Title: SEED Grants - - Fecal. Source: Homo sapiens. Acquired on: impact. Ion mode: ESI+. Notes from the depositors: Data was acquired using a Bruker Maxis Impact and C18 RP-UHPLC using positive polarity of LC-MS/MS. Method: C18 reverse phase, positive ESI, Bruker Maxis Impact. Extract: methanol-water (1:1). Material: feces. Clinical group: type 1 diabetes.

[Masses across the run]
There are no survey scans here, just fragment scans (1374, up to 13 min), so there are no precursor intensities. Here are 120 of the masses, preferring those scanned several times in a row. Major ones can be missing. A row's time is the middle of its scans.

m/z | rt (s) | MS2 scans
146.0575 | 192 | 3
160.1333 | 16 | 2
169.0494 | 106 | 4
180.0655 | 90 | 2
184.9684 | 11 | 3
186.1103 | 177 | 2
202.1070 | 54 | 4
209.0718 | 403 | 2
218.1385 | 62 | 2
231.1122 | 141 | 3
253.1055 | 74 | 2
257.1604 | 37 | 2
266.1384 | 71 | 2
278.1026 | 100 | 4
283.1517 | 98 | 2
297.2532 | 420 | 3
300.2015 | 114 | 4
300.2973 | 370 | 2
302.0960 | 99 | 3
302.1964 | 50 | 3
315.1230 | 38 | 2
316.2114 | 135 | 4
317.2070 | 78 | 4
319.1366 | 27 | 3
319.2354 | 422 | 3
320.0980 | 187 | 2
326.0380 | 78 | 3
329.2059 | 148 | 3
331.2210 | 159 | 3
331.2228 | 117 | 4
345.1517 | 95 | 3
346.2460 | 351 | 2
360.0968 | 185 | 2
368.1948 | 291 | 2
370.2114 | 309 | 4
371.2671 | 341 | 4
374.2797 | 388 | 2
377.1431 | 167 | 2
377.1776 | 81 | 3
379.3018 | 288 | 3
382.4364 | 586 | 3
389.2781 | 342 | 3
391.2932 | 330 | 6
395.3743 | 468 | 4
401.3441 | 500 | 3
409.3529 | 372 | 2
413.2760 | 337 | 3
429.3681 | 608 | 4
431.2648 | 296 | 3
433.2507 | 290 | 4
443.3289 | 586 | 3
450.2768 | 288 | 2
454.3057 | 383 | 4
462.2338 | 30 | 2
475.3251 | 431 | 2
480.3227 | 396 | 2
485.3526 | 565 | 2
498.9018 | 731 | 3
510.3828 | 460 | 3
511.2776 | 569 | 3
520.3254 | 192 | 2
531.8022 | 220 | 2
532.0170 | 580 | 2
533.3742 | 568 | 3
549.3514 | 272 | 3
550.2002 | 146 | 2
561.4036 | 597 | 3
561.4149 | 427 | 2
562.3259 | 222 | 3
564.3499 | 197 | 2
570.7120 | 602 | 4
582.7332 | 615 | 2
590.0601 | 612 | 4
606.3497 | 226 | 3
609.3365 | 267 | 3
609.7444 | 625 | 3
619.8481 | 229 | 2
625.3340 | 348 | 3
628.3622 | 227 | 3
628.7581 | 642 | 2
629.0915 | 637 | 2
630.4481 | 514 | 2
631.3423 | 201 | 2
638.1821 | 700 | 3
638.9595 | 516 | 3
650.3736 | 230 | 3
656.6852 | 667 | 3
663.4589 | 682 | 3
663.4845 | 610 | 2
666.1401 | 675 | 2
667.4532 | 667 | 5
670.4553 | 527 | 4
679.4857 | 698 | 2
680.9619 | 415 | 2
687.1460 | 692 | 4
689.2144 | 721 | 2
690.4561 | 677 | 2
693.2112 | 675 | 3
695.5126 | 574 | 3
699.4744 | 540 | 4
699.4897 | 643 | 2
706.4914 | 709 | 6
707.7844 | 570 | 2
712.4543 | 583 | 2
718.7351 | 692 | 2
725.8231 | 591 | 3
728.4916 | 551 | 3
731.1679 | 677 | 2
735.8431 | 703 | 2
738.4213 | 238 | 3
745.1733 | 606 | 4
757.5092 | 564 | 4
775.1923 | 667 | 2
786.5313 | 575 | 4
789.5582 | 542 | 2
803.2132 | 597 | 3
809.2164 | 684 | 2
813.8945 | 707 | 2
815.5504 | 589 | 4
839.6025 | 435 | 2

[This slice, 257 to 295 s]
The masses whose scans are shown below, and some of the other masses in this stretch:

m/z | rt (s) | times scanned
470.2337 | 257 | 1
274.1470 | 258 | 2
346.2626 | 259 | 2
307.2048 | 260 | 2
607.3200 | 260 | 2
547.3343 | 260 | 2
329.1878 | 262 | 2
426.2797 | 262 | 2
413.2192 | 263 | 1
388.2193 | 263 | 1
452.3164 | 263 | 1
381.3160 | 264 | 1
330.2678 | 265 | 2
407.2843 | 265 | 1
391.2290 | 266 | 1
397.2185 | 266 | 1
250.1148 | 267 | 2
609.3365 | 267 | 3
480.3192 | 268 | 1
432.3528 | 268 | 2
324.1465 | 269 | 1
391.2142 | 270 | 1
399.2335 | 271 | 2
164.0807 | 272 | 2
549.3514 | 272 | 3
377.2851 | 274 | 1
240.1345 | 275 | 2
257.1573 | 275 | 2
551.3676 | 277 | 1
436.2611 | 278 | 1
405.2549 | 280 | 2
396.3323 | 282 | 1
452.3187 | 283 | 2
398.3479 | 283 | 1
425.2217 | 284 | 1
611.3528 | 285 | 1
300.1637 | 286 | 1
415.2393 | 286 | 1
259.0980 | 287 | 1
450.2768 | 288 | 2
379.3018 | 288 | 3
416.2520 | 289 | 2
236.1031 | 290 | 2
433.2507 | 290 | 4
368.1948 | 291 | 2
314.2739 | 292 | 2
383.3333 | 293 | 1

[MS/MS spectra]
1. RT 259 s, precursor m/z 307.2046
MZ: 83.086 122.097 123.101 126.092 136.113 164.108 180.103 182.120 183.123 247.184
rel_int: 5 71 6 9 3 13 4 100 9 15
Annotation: Tentative composition C17H27N2O3+.
Annotated peaks:
m/z 83.086 C6H11+
m/z 122.097 C8H12N+ (loss of C9H15NO3)
m/z 126.092 C7H12NO+ (loss of C10H15NO2)
m/z 164.108 C10H14NO+ (loss of C7H13NO2)
m/z 182.120 C10H16NO2+ (loss of C7H11NO)

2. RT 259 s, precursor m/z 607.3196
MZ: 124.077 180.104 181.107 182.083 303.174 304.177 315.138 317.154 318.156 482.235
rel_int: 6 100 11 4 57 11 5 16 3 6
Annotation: Likely formula C33H42N4O7 ([M+H]+, ion C33H43N4O7+). Likely class: Tetrapyrroles and derivatives.
Annotated peaks:
m/z 124.077 C7H10NO+
m/z 180.104 C10H14NO2+
m/z 182.083 C9H12NO3+

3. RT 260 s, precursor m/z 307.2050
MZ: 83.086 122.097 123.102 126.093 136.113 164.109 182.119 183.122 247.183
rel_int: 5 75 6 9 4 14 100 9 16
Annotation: Tentative composition C17H27N2O3+.
Annotated peaks:
m/z 83.086 C6H11+
m/z 122.097 C8H12N+ (loss of C9H15NO3)
m/z 126.093 C7H12NO+ (loss of C10H15NO2)
m/z 164.109 C10H14NO+ (loss of C7H13NO2)
m/z 182.119 C10H16NO2+ (loss of C7H11NO)
m/z 247.183 C15H23N2O+ (loss of C2H4O2)

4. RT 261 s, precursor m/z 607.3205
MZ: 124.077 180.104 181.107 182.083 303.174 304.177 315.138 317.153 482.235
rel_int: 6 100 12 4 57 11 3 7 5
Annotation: Likely formula C33H42N4O7 ([M+H]+, ion C33H43N4O7+). Likely class: Tetrapyrroles and derivatives.
Annotated peaks:
m/z 124.077 C7H10NO+
m/z 180.104 C10H14NO2+
m/z 182.083 C9H12NO3+

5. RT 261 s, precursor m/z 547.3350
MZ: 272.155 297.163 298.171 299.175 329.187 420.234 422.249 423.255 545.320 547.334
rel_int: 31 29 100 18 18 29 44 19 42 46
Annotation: Tentative composition C32H43N4O4+. This scan alone may not settle the call.
Annotated peaks:
m/z 329.187 C19H25N2O3+
m/z 547.334 C32H43N4O4+ precursor

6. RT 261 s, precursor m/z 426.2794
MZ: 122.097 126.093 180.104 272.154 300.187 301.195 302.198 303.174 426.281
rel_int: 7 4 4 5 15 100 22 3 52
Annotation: Tentative composition C25H36N3O3+.
Annotated peaks:
m/z 122.097 C8H12N+
m/z 126.093 C7H12NO+
m/z 180.104 C10H14NO2+
m/z 426.281 C25H36N3O3+ precursor

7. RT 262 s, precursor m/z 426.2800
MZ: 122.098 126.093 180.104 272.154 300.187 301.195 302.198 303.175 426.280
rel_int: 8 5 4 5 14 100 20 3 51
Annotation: Tentative composition C25H36N3O3+.
Annotated peaks:
m/z 122.098 C8H12N+
m/z 126.093 C7H12NO+
m/z 180.104 C10H14NO2+
m/z 426.280 C25H36N3O3+ precursor

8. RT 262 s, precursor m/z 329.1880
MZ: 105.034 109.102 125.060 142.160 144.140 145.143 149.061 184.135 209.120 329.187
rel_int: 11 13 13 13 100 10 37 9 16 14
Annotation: Tentative formulas, best first: C19H25N2O3+, score 0.18. Small ions: 144.140 C8H18NO+, 142.160 C9H20N+, 109.102 C8H13+.

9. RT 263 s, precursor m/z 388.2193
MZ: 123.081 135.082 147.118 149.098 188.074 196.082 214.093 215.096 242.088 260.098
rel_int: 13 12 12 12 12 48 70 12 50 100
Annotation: Unknown.

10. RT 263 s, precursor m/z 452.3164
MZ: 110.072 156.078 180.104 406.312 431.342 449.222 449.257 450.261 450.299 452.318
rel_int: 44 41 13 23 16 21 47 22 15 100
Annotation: Likely formula C24H41N3O5 ([M+H]+, ion C24H42N3O5+). This scan alone may not settle the call.
Annotated peaks:
m/z 110.072 C5H8N3+
m/z 180.104 C10H14NO2+
m/z 406.312 C23H40N3O3+ (loss of CH2O2)

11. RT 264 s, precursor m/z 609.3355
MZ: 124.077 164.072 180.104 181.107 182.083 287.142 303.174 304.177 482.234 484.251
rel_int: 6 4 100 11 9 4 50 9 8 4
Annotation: Likely formula C33H44N4O7 ([M+H]+, ion C33H45N4O7+). Likely class: Tetrapyrroles and derivatives. This scan alone may not settle the call.
Annotated peaks:
m/z 124.077 C7H10NO+
m/z 180.104 C10H14NO2+
m/z 182.083 C9H12NO3+
Candidates for C33H44N4O7 [M+H]+, with the chance of each:
CCC1=C(C)C(Cc2[nH]c(Cc3[nH]c(CC4NC(=O)C(C)=C4CCO)c(C)c3CCC(=O)O)c(CCC(=O)O)c2C)NC1=O (0.25)
CC=C1C(=O)NC(Cc2[nH]c(Cc3[nH]c(=CC4NC(=O)C(C)C4CC)c(=CO)c3CCC(=O)O)c(CCC(=O)O)c2C)C1C (0.03)
CCC1C(=O)NC(Cc2[nH]c(Cc3[nH]c(C=C4NC(=O)C(C)C4CC)c(C)c3CCC(=O)O)c(CCC(=O)O)c2C)C1=CO (0.03)
not listed (0.69)

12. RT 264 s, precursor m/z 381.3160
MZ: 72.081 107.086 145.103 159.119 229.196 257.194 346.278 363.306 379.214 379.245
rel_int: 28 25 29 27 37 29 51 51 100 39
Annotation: Tentative composition C22H41N2O3+. This scan alone may not settle the call.
Annotated peaks:
m/z 72.081 C4H10N+
m/z 107.086 C8H11+
m/z 145.103 C11H13+
m/z 346.278 C22H36NO2+ (loss of H2O + NH3)

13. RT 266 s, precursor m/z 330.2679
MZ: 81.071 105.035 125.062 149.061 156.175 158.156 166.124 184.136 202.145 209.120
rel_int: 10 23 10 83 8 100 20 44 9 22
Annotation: Tentative composition C18H36NO4+. This scan alone may not settle the call.
Annotated peaks:
m/z 81.071 C6H9+
m/z 105.035 C7H5O+
m/z 125.062 C7H9O2+
m/z 149.061 C9H9O2+
m/z 156.175 C10H22N+ (loss of C8H14O4)
m/z 158.156 C9H20NO+ (loss of C9H16O3)
m/z 166.124 C10H16NO+
m/z 184.136 C10H18NO2+ (loss of C8H18O2)
m/z 202.145 C10H20NO3+ (loss of C8H16O)

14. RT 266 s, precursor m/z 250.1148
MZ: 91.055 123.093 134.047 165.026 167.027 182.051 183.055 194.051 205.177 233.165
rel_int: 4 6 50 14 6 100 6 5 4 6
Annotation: Likely formula C11H15N5S ([M+H]+, ion C11H16N5S+). Likely class: Imidazopyrimidines.
Annotated peaks:
m/z 123.093 C7H11N2+ (loss of C4H5N3S)
m/z 134.047 C5H4N5+ (loss of C6H12S)
m/z 182.051 C6H8N5S+ (loss of C5H8)
m/z 194.051 C7H8N5S+ (loss of C4H8)
Candidates for C11H15N5S [M+H]+, with the chance of each:
N-(3-methylbut-2-enyl)-2-methylsulfanyl-7H-purin-6-amine, CSc1nc(NCC=C(C)C)c2[nH]cnc2n1 (0.34)
not listed (0.66)

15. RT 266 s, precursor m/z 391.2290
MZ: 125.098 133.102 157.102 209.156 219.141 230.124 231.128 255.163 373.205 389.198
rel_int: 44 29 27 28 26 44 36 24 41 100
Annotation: Tentative composition C19H35O8+. This scan alone may not settle the call.
Annotated peaks:
m/z 125.098 C8H13O+
m/z 133.102 C10H13+
m/z 157.102 C12H13+
m/z 209.156 C13H21O2+ (loss of C6H14O6)

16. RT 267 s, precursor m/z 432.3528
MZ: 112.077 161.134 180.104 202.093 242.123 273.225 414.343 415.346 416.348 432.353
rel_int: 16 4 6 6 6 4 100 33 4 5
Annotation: Tentative formulas, best first: C24H50NO3S+, score 0.55. The first would be C24H49NO3S as [M+H]+. If C24H50NO3S+: fragments: 414.343 C24H48NO2S+, 273.225 C16H33OS+, 112.077 C6H10NO+. Losses from the precursor: H2O to 414.343.

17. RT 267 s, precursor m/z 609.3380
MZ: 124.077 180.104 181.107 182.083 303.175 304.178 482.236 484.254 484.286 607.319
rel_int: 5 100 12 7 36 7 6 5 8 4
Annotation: Likely formula C33H44N4O7 ([M+H]+, ion C33H45N4O7+). Likely class: Tetrapyrroles and derivatives.
Annotated peaks:
m/z 124.077 C7H10NO+
m/z 180.104 C10H14NO2+
m/z 182.083 C9H12NO3+
m/z 303.175 C22H23O+
m/z 482.236 C31H32NO4+
m/z 484.254 C31H34NO4+

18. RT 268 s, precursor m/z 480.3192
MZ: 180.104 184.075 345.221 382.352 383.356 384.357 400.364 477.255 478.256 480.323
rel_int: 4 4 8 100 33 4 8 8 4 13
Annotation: Likely formula C27H45NO4S ([M+H]+, ion C27H46NO4S+). Likely class: Steroids and steroid derivatives.
Annotated peaks:
m/z 345.221 C22H33OS+ (loss of C5H13NO3)
m/z 382.352 C27H44N+ (loss of H2O4S)

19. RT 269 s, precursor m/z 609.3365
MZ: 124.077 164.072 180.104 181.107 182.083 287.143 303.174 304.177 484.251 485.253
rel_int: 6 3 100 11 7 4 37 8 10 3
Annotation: Likely formula C33H44N4O7 ([M+H]+, ion C33H45N4O7+). This scan alone may not settle the call.
Annotated peaks:
m/z 124.077 C7H10NO+
m/z 180.104 C10H14NO2+
m/z 182.083 C9H12NO3+
m/z 287.143 C21H19O+
Candidates for C33H44N4O7 [M+H]+, with the chance of each:
CCC1=C(C)C(Cc2[nH]c(Cc3[nH]c(CC4NC(=O)C(C)=C4CCO)c(C)c3CCC(=O)O)c(CCC(=O)O)c2C)NC1=O (0.25)
CC=C1C(=O)NC(Cc2[nH]c(Cc3[nH]c(=CC4NC(=O)C(C)C4CC)c(=CO)c3CCC(=O)O)c(CCC(=O)O)c2C)C1C (0.03)
CCC1C(=O)NC(Cc2[nH]c(Cc3[nH]c(C=C4NC(=O)C(C)C4CC)c(C)c3CCC(=O)O)c(CCC(=O)O)c2C)C1=CO (0.03)
not listed (0.69)

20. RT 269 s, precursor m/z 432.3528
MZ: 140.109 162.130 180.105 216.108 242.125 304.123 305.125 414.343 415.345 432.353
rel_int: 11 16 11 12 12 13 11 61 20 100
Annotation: Tentative composition C27H46NO3+. This scan alone may not settle the call.

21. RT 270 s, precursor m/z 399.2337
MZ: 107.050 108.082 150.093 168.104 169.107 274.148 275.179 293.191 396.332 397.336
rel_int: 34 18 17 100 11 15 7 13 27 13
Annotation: Likely formula C23H30N2O4 ([M+H]+, ion C23H31N2O4+).
Annotated peaks:
m/z 107.050 C7H7O+
m/z 108.082 C7H10N+
m/z 150.093 C9H12NO+
m/z 168.104 C9H14NO2+
m/z 293.191 C21H25O+ (loss of C2H6N2O3)

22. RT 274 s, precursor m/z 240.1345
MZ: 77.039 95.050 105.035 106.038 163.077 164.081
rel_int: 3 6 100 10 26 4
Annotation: Tentative formulas, best first: C11H18N3O3+, score 0.82. The first would be C11H17N3O3 as [M+H]+. If C11H18N3O3+: fragments: 163.077 C10H11O2+, 105.035 C7H5O+, 95.050 C6H7O+.

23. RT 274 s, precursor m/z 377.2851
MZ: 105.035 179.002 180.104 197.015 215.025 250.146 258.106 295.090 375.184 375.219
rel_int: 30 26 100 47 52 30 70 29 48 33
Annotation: Tentative composition C22H37N2O3+. This scan alone may not settle the call.

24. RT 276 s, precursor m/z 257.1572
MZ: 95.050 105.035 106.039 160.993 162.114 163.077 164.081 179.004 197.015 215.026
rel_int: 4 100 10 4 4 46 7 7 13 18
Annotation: The ion is C17H21O2+.
Annotated peaks:
m/z 105.035 C7H5O+ (loss of C10H16O)
m/z 163.077 C10H11O2+ (loss of C7H10)

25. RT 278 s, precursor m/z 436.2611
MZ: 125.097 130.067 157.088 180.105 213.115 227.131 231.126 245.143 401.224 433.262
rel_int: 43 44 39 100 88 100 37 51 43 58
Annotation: Losses from the precursor: H2O + NH3 to 401.224.

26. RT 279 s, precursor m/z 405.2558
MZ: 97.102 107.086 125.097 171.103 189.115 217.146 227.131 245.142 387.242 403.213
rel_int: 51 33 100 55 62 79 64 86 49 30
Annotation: Tentative formulas, best first: C26H33N2O2+, score 0.57; C19H37N2O7+, score 0.17. The first would be C26H32N2O2 as [M+H]+. If C26H33N2O2+: assigned product ions: 387.242 C26H31N2O+, 125.097 C8H13O+, 107.086 C8H11+, 97.102 C7H13+. Losses from the precursor: H2O to 387.242.

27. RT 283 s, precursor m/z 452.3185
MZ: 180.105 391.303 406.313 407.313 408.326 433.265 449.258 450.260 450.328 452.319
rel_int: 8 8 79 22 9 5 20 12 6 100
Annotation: Tentative formulas, best first: C26H46NO3S+, score 0.48. Losses from the precursor: CO2 to 408.326, CH2O2 to 406.313.

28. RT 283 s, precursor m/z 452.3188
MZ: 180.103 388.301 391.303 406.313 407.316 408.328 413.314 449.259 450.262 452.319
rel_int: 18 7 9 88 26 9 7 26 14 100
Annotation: Tentative formulas, best first: C26H46NO3S+, score 0.69. The first would be C26H45NO3S as [M+H]+. If C26H46NO3S+: fragments: 413.314 C24H45O3S+, 408.328 C25H46NOS+, 406.313 C25H44NOS+, 391.303 C25H43OS+, 180.103 C10H14NO2+. Losses from the precursor: CH2O2 to 406.313.

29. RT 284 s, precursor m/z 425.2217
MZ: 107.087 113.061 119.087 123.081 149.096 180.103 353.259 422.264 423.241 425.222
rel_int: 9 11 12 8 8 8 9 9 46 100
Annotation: Small ions: 107.087 C8H11+.

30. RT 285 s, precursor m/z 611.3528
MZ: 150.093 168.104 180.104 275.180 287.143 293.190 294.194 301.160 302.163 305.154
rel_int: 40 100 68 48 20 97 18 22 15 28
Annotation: Likely formula C33H46N4O7 ([M+H]+, ion C33H47N4O7+). Likely class: Tetrapyrroles and derivatives.
Annotated peaks:
m/z 150.093 C9H12NO+
m/z 168.104 C9H14NO2+
m/z 180.104 C10H14NO2+
m/z 275.180 C21H23+
m/z 287.143 C21H19O+
m/z 293.190 C21H25O+
m/z 301.160 C22H21O+
m/z 305.154 C21H21O2+

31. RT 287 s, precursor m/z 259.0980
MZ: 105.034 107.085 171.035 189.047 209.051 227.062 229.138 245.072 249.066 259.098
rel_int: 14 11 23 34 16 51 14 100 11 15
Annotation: Likely iron adduct ion: FeC9H24O3Na+.

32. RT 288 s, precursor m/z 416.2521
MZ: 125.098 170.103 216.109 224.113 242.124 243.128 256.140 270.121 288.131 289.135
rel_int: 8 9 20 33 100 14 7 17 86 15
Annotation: Small ions: 125.098 C8H13O+.

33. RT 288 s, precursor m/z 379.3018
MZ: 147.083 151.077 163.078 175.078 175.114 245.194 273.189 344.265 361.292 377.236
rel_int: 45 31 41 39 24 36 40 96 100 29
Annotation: Tentative composition C22H39N2O3+.

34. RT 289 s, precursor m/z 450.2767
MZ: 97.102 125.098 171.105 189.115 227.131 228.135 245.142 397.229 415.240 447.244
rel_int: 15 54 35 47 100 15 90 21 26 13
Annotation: The ion is C21H40NO9+. Likely class: Glycerolipids.
Annotated peaks:
m/z 97.102 C7H13+
m/z 125.098 C8H13O+

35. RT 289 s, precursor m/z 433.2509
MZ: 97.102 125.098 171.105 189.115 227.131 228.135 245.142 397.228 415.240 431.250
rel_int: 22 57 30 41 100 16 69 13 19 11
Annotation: Losses from the precursor: H2O to 415.240, 2 H2O to 397.228. Small ions: 97.102 C7H13+.

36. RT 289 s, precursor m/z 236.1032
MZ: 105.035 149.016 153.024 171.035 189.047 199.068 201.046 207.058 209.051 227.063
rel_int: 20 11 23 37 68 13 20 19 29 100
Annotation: Unknown.

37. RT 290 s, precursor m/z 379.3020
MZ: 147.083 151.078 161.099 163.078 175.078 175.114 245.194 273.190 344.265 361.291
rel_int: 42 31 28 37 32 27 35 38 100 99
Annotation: Losses from the precursor: H2O to 361.291, H2O + NH3 to 344.265.

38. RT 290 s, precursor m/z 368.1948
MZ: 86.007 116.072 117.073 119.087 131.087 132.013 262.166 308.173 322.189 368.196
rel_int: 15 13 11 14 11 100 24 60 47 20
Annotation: Losses from the precursor: CH2O2 to 322.189, C2H4O2 to 308.173. Small ions: 116.072 C5H10NO2+.

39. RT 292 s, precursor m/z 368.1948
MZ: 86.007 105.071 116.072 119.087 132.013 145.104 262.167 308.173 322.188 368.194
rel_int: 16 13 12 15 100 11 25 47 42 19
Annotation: Losses from the precursor: CH2O2 to 322.188, C2H4O2 to 308.173. Small ions: 116.072 C5H10NO2+.

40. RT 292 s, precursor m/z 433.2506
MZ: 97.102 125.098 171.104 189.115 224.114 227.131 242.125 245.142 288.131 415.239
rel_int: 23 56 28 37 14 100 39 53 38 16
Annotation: Losses from the precursor: H2O to 415.239. Small ions: 97.102 C7H13+.

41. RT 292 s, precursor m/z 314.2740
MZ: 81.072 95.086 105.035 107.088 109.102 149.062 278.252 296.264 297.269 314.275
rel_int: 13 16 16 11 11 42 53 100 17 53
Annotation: Losses from the precursor: H2O to 296.264, 2 H2O to 278.252. Small ions: 109.102 C8H13+, 107.088 C8H11+, 95.086 C7H11+, 81.072 C6H9+.

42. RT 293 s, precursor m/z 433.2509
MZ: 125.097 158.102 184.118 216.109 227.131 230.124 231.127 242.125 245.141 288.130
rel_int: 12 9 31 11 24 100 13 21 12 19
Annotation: Not annotated.

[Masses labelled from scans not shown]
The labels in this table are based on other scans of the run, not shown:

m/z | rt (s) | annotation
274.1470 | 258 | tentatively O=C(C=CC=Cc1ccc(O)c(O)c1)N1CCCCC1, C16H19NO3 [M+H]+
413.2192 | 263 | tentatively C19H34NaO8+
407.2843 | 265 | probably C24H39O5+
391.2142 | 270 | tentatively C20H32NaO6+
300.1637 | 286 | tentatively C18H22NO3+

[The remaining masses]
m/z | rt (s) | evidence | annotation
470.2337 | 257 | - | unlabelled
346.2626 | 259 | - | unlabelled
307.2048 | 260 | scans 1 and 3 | tentatively C17H27N2O3+
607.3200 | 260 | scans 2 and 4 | probably C33H42N4O7 [M+H]+
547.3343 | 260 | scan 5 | tentatively C32H43N4O4+
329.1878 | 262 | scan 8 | unlabelled
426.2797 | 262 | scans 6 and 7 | tentatively C25H36N3O3+
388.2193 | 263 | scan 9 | unlabelled
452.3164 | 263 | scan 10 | probably C24H41N3O5 [M+H]+
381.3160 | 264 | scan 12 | tentatively C22H41N2O3+
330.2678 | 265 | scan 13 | tentatively C18H36NO4+
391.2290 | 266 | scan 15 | tentatively C19H35O8+
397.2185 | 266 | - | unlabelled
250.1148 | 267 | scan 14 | probably C11H15N5S [M+H]+
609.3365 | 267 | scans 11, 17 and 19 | probably C33H44N4O7 [M+H]+
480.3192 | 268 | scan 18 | probably C27H45NO4S [M+H]+
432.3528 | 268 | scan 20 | tentatively C27H46NO3+
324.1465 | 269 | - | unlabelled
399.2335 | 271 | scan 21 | probably C23H30N2O4 [M+H]+
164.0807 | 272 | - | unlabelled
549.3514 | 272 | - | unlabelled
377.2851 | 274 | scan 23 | tentatively C22H37N2O3+
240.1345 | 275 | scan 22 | unlabelled
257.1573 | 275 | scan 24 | C17H21O2+
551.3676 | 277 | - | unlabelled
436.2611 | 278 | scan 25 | unlabelled
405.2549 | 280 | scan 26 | unlabelled
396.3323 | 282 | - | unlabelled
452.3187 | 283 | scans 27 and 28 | unlabelled
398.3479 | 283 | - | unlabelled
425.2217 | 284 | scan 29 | unlabelled
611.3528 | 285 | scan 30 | probably C33H46N4O7 [M+H]+
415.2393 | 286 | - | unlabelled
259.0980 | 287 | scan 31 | probably an iron adduct ion
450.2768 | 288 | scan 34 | C21H40NO9+
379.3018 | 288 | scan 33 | tentatively C22H39N2O3+
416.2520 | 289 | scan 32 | unlabelled
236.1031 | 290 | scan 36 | unlabelled
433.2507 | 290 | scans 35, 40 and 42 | unlabelled
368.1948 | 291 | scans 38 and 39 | unlabelled
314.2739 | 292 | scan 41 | unlabelled
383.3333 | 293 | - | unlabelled